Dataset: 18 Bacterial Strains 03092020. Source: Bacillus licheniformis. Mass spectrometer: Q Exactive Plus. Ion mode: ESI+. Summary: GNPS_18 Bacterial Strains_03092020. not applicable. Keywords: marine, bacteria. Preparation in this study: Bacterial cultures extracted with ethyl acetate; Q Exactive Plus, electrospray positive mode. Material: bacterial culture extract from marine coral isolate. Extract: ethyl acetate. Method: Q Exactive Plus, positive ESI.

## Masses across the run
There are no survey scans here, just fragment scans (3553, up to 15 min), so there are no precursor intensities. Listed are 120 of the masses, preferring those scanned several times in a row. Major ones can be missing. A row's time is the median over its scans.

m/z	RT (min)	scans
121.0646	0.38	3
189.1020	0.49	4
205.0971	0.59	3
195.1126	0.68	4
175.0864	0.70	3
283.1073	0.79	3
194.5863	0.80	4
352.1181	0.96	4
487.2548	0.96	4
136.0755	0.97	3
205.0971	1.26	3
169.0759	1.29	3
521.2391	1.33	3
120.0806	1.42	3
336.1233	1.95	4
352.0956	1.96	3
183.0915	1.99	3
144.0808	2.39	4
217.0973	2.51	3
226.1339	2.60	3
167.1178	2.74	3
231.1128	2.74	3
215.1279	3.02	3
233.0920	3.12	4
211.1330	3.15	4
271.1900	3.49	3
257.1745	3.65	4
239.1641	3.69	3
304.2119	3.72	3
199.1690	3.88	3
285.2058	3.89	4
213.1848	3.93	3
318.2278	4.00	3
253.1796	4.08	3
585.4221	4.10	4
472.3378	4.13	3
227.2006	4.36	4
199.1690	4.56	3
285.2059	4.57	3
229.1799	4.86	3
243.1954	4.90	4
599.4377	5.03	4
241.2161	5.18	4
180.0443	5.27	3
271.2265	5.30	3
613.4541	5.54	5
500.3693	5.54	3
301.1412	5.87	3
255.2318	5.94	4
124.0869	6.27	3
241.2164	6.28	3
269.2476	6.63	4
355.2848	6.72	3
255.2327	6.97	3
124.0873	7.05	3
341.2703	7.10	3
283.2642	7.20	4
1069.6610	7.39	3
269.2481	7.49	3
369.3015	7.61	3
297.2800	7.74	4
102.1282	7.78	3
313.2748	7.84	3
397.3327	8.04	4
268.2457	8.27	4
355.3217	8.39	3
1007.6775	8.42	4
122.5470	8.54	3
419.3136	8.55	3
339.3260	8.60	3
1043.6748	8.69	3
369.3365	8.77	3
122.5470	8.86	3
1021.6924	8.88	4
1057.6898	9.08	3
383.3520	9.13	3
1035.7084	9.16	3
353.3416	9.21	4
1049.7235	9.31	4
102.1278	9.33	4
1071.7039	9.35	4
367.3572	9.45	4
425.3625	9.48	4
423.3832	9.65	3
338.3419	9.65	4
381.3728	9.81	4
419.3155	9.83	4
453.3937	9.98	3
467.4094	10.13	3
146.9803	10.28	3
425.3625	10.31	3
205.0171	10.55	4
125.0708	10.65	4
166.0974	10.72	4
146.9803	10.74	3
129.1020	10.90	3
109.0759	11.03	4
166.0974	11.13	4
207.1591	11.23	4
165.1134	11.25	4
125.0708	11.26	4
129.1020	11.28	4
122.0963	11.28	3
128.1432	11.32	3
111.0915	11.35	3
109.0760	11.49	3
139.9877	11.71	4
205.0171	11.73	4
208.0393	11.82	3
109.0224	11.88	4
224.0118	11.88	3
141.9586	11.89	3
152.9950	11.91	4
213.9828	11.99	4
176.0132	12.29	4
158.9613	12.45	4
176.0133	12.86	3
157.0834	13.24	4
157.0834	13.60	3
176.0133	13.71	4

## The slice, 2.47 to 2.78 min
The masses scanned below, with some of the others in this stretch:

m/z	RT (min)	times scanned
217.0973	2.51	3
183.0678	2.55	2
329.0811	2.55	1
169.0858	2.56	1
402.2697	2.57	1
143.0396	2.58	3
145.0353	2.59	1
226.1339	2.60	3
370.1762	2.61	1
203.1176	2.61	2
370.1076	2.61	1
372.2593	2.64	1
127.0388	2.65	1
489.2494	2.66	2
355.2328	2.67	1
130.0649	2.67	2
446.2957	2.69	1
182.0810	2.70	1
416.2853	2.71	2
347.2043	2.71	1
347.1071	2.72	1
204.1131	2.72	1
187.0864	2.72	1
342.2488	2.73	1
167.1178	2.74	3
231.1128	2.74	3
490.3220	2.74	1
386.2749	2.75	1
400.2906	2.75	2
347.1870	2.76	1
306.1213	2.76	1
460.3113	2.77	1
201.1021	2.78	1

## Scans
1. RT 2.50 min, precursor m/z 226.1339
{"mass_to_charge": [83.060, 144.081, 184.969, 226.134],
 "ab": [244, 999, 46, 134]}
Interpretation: C14H16N3+; most likely C14H15N3 as [M+H]+. No structure assigned.
Fragment ions:
83.060 C4H7N2+
144.081 C10H10N+
226.134 C14H16N3+ (precursor)

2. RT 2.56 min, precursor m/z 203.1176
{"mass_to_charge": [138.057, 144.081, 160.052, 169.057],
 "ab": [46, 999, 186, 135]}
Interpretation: [M+H]+ of C12H14N2O; a weak lead is N-Acetyltryptamine, CC(=O)NCCc1c[nH]c2ccccc12 or something close to it. Likely class: Indoles and derivatives.
Structure candidates for C12H14N2O [M+H]+, most likely first:
N-Acetyltryptamine, CC(=O)NCCc1c[nH]c2ccccc12 (29%)
none of these (71%)
Fragment ions:
144.081 C10H10N+

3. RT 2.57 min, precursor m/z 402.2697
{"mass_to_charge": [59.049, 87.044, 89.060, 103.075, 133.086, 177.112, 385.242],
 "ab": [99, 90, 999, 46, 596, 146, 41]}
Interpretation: C17H40NO9+; most likely C17H36O9 as [M+NH4]+. No structure assigned. Likely class: Organooxygen compounds.
Structure candidates for C17H36O9 [M+NH4]+, most likely first:
COCCOCCOCCOCCOCCOCCOCCOCCO (23%)
OCCOCCOCCOCCCOCCOCCOCCOCCO (in silico) (6%)
OCCOCCOCCCOCCOCCOCCOCCOCCO (in silico) (3%)
none of these (68%)
Fragment ions:
59.049 C3H7O+
87.044 C4H7O2+
89.060 C4H9O2+
103.075 C5H11O2+
133.086 C6H13O3+
177.112 C8H17O4+
385.242 C17H37O9+

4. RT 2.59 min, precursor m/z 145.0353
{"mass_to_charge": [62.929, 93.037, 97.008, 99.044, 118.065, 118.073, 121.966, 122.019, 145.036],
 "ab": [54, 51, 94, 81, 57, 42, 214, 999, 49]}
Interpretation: Fragments with one fitting formula: 99.044 C5H7O2+. No formula scored well. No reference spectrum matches.

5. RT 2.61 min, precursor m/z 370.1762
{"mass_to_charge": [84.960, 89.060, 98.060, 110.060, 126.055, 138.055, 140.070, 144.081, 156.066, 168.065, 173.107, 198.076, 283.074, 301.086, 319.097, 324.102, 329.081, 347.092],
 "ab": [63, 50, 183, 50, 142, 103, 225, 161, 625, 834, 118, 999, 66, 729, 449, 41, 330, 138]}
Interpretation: Tentative composition C20H24N3O4+.
Fragment ions:
98.060 C5H8NO+
110.060 C6H8NO+
126.055 C6H8NO2+
138.055 C7H8NO2+
140.070 C7H10NO2+
144.081 C10H10N+
156.066 C7H10NO3+
168.065 C8H10NO3+
173.107 C11H13N2+
198.076 C9H12NO4+

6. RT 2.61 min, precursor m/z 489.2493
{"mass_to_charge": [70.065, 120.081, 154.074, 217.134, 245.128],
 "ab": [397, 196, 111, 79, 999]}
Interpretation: Composition C28H33N4O4+; not identified further. Likely class: Carboxylic acids and derivatives.
Fragment ions:
70.065 C4H8N+
120.081 C8H10N+
154.074 C7H10N2O2+•
217.134 C13H17N2O+
245.128 C14H17N2O2+

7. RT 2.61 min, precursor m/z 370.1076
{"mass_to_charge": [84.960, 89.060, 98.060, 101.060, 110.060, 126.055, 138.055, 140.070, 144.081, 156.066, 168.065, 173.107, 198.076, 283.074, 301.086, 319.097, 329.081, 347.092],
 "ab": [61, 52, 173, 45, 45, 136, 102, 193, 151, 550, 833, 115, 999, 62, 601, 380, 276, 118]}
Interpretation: Formula candidates: C23H16NO4+ 0.89. Under C23H16NO4+: peaks explained: 329.081 C21H13O4+, 301.086 C20H13O3+, 283.074 C20H11O2+, 138.055 C7H8NO2+. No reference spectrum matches.

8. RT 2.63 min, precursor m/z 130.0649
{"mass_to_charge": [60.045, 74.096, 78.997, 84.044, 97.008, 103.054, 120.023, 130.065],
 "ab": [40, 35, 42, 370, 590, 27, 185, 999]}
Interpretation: Composition C9H8N+; not identified further. May be an in-source fragment. Much of the strong signal is not assigned to this ion.

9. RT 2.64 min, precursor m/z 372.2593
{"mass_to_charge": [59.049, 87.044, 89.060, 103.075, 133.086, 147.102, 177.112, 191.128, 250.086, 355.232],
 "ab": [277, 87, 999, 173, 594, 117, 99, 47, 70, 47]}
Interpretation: C16H38NO8+; most likely C16H34O8 as [M+NH4]+. No structure assigned. Likely class: Organooxygen compounds.
Structure candidates for C16H34O8 [M+NH4]+, most likely first:
COCCOCCOCCOCCOCCOCCOCCOC (8%)
CC(O)COC(C)COCCOCCOCCOCCOCCO (in silico) (6%)
OCCCOCCOCCOCCOCCOCCOCCCO (4%)
none of these (82%)
Fragment ions:
59.049 C3H7O+
87.044 C4H7O2+
89.060 C4H9O2+
103.075 C5H11O2+
133.086 C6H13O3+
147.102 C7H15O3+
177.112 C8H17O4+
191.128 C9H19O4+
355.232 C16H35O8+

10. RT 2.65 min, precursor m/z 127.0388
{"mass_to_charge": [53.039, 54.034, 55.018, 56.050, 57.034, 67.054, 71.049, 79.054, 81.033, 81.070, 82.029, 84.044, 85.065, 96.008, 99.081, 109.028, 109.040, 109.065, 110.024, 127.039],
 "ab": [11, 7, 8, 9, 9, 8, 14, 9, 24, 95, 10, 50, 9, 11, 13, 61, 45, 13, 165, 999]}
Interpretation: Composition C6H7O3+; not identified further.

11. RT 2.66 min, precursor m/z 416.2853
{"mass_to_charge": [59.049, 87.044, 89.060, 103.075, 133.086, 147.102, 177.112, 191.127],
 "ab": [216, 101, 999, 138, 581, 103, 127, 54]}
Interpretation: C18H42NO9+; most likely C18H38O9 as [M+NH4]+. No structure assigned. Likely class: Organooxygen compounds.
Structure candidates for C18H38O9 [M+NH4]+, most likely first:
CC(O)COC(C)COCCOCCOCCOCCOCCOCCO (in silico) (13%)
COCCOCCOCCOCCOCCOCCOCCOCCCO (5%)
COCCOCCOCCOCCOCCOCCOCCOCCOC (5%)
CC(CO)OCC(C)OCCOCCOCCOCCOCCOCCO (in silico) (3%)
none of these (74%)
Fragment ions:
59.049 C3H7O+
87.044 C4H7O2+
89.060 C4H9O2+
103.075 C5H11O2+
133.086 C6H13O3+
147.102 C7H15O3+
177.112 C8H17O4+
191.127 C9H19O4+

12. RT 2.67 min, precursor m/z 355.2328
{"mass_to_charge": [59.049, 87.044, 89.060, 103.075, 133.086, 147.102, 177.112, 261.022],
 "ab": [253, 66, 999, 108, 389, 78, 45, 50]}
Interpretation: Comes out with scan 9, and the two masses fit one molecule, C16H34O8, as [M+NH4]+ there and [M+H]+ here. So this ion is probably C16H35O8+.
Structure candidates for C16H34O8 [M+H]+, most likely first:
COCCOCCOCCOCCOCCOCCOCCOC (23%)
COCCOCCOCCOCCOCCOCCOCCCO (5%)
none of these (72%)
Fragment ions:
59.049 C3H7O+
87.044 C4H7O2+
89.060 C4H9O2+
103.075 C5H11O2+
133.086 C6H13O3+
147.102 C7H15O3+
177.112 C8H17O4+

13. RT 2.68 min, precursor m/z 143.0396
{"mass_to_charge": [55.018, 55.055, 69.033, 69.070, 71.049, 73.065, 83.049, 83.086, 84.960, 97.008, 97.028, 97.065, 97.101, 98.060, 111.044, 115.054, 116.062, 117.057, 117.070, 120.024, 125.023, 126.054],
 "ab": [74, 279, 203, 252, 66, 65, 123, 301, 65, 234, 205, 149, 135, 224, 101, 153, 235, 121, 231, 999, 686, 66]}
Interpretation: Fragments with one fitting formula: 98.060 C5H8NO+, 97.065 C6H9O+, 83.049 C5H7O+, 71.049 C4H7O+, 69.070 C5H9+, 69.033 C4H5O+. No formula scored well. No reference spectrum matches.

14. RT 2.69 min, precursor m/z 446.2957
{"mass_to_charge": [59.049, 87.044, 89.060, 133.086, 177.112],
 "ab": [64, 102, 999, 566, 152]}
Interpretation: C19H44NO10+; most likely C19H40O10 as [M+NH4]+. No structure assigned. Likely class: Organooxygen compounds.
Structure candidates for C19H40O10 [M+NH4]+, most likely first:
CC(O)COCCOCCOCCOCCOCCOCCOCCOCCO (27%)
CC(CO)OCCOCCOCCOCCOCCOCCOCCOCCO (in silico) (9%)
nonaethylene glycol monomethyl ether, COCCOCCOCCOCCOCCOCCOCCOCCOCCO (7%)
OCCCOCCOCCOCCOCCOCCOCCOCCOCCO (in silico) (4%)
none of these (53%)
Fragment ions:
59.049 C3H7O+
87.044 C4H7O2+
89.060 C4H9O2+
133.086 C6H13O3+
177.112 C8H17O4+

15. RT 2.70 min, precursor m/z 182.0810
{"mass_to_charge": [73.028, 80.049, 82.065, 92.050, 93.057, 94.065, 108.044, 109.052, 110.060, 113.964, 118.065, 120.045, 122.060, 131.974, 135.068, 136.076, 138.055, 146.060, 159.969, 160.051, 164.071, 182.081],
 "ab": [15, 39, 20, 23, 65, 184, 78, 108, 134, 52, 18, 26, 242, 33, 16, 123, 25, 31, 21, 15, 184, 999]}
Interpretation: Tentative composition C9H12NO3+.
Fragment ions:
73.028 C3H5O2+
80.049 C5H6N+
82.065 C5H8N+
92.050 C6H6N+
93.057 C6H7N+•
94.065 C6H8N+
108.044 C6H6NO+
109.052 C6H7NO+•
110.060 C6H8NO+
118.065 C8H8N+
120.045 C7H6NO+
122.060 C7H8NO+
136.076 C8H10NO+
138.055 C7H8NO2+
146.060 C9H8NO+
164.071 C9H10NO2+
182.081 C9H12NO3+ (precursor)

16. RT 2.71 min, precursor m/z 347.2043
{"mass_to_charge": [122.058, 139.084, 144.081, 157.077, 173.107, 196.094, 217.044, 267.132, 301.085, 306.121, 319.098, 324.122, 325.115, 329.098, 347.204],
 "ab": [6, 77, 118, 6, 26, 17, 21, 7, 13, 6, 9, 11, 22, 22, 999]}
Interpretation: Composition C15H32NaO7+; not identified further. This ion alone may not settle the call.

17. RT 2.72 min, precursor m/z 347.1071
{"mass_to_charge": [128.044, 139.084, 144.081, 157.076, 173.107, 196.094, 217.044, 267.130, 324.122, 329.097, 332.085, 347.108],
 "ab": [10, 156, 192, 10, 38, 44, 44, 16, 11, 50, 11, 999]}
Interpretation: Neutral losses: H2O to 329.097. Fragments with one fitting formula: 173.107 C11H13N2+, 157.076 C10H9N2+, 144.081 C10H10N+. Formula candidates: C11H20N2NaO9+ 0.26; C12H16N6NaO5+ 0.16. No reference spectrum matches.

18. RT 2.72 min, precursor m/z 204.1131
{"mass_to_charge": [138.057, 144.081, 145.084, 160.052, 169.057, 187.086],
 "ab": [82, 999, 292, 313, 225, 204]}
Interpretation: C11H14N3O+; most likely C11H13N3O as [M+H]+. No structure assigned.
Structure candidates for C11H13N3O [M+H]+, most likely first:
NC(=O)NCCc1c[nH]c2ccccc12 (10%)
5-Carboxamidotryptamine, NCCc1c[nH]c2ccc(C(N)=O)cc12 (5%)
none of these (85%)
Fragment ions:
144.081 C10H10N+
187.086 C11H11N2O+

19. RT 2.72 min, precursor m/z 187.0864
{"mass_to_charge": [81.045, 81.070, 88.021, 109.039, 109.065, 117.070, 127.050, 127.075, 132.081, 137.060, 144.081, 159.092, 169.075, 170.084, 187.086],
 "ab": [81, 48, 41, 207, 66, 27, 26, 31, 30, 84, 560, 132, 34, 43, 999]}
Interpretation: Appears at about the same time as scan 18, and together they fit one molecule, C11H13N3O, as [M+H]+ there and [M+H-NH3]+ here. That would make the ion C11H11N2O+.
Fragment ions:
81.045 C4H5N2+
109.039 C5H5N2O+
109.065 C7H9O+
117.070 C9H9+
132.081 C9H10N+
144.081 C10H10N+
159.092 C10H11N2+
187.086 C11H11N2O+ (precursor)

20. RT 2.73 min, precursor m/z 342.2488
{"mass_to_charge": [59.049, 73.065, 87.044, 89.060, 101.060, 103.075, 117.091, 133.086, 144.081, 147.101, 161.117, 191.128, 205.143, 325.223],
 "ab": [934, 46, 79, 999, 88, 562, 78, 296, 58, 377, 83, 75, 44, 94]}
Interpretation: C15H36NO7+; most likely C15H32O7 as [M+NH4]+. No structure assigned. Likely class: Organooxygen compounds.
Structure candidates for C15H32O7 [M+NH4]+, most likely first:
CCOCCOCCOCCOCCOCCOCCOC (11%)
COCCOCCCOCCOCCOCCOCCOC (in silico) (8%)
OCCCOCCCOCCCOCCOCCOCCO (in silico) (3%)
none of these (78%)
Fragment ions:
59.049 C3H7O+
73.065 C4H9O+
87.044 C4H7O2+
89.060 C4H9O2+
101.060 C5H9O2+
103.075 C5H11O2+
117.091 C6H13O2+
133.086 C6H13O3+
147.101 C7H15O3+
161.117 C8H17O3+
325.223 C15H33O7+

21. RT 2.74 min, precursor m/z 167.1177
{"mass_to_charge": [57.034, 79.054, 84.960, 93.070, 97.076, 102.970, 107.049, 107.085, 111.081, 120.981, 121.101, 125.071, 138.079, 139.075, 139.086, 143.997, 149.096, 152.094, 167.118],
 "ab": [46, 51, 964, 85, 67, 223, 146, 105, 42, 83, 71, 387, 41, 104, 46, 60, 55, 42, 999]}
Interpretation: Composition C9H15N2O+; not identified further.

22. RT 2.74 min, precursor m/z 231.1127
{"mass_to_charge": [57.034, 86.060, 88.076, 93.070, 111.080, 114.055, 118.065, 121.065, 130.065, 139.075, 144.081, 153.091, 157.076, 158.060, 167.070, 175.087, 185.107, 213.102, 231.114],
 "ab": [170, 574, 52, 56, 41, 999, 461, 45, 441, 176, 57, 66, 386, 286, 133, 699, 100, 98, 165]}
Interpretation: Composition C13H15N2O2+; not identified further. Likely class: Indoles and derivatives.
Fragment ions:
57.034 C3H5O+
86.060 C4H8NO+
88.076 C4H10NO+
93.070 C7H9+
111.080 C7H11O+
114.055 C5H8NO2+
118.065 C8H8N+
121.065 C8H9O+
130.065 C9H8N+
139.075 C8H11O2+
144.081 C10H10N+
153.091 C9H13O2+
157.076 C10H9N2+
158.060 C10H8NO+
175.087 C10H11N2O+
185.107 C12H13N2+
213.102 C13H13N2O+
231.114 C13H15N2O2+ (precursor)

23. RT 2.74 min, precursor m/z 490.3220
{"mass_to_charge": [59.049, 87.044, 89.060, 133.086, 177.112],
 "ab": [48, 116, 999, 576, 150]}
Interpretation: [M+NH4]+ of C21H44O11, probably COCCOCCOCCOCCOCCOCCOCCOCCOCCOCCO. Likely class: Organooxygen compounds.
Structure candidates for C21H44O11 [M+NH4]+, most likely first:
COCCOCCOCCOCCOCCOCCOCCOCCOCCOCCO (72%)
none of these (28%)
Fragment ions:
59.049 C3H7O+
87.044 C4H7O2+
89.060 C4H9O2+
133.086 C6H13O3+
177.112 C8H17O4+

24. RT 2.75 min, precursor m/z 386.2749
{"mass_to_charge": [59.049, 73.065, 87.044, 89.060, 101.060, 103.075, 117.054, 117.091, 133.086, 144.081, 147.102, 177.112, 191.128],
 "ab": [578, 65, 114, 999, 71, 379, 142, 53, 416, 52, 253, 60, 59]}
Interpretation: C17H40NO8+; most likely C17H36O8 as [M+NH4]+. No structure assigned. Likely class: Organooxygen compounds.
Fragment ions:
59.049 C3H7O+
73.065 C4H9O+
87.044 C4H7O2+
89.060 C4H9O2+
101.060 C5H9O2+
103.075 C5H11O2+
117.054 C5H9O3+
117.091 C6H13O2+
133.086 C6H13O3+
147.102 C7H15O3+
177.112 C8H17O4+
191.128 C9H19O4+

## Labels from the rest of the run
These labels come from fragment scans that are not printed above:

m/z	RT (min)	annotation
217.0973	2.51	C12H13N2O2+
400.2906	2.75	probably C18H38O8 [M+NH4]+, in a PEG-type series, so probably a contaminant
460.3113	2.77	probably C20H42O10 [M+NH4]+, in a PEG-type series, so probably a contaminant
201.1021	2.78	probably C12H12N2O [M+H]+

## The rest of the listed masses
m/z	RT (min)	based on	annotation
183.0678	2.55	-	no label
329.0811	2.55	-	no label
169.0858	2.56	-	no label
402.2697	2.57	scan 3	probably C17H36O9 [M+NH4]+
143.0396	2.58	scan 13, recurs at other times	no label (perhaps background, or a peak's tail)
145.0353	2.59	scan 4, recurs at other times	no label (perhaps background, or a peak's tail)
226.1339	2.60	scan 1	probably C14H15N3 [M+H]+
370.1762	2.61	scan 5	tentatively C20H24N3O4+
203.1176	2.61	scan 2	tentatively N-Acetyltryptamine or an isomer, C12H14N2O [M+H]+
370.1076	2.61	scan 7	no label
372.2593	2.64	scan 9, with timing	probably [M+NH4]+ of the molecule that gives 355.2328 (C16H34O8)
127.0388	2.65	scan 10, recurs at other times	probably C6H7O3+ (perhaps background, or a peak's tail)
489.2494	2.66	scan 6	C28H33N4O4+
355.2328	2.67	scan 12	probably C16H34O8 [M+H]+
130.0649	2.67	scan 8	probably C9H8N+ (the spectrum may be mixed)
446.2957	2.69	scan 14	probably C19H40O10 [M+NH4]+
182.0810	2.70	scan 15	tentatively C9H12NO3+
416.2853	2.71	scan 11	probably C18H38O9 [M+NH4]+, in a PEG-type series, so probably a contaminant
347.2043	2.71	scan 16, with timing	probably [M+Na]+ of the molecule that gives 342.2488 (C15H32O7), in a PEG-type series, so probably a contaminant
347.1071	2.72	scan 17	no label
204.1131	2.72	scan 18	probably C11H13N3O [M+H]+
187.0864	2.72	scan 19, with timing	probably [M+H-NH3]+ of the molecule that gives 204.1131 (C11H13N3O)
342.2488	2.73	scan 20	probably C15H32O7 [M+NH4]+, in a PEG-type series, so probably a contaminant
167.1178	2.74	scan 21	probably C9H15N2O+
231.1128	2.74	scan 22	C13H15N2O2+
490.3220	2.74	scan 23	likely COCCOCCOCCOCCOCCOCCOCCOCCOCCOCCO, C21H44O11 [M+NH4]+, usually a lab contaminant
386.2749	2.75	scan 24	probably C17H36O8 [M+NH4]+, in a PEG-type series, so probably a contaminant
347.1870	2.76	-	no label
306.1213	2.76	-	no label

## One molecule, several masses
- At 2.67 min, 2 masses probably come from one molecule, C16H34O8: 355.2328 [M+H]+ and 372.2593 [M+NH4]+.
- At 2.72 min, 2 masses probably come from one molecule, C11H13N3O: 204.1131 [M+H]+ and 187.0864 [M+H-NH3]+.
- At 2.73 min, 2 masses probably come from one molecule, C15H32O7, in a PEG-type series, so probably a contaminant: 342.2488 [M+NH4]+ and 347.2043 [M+Na]+.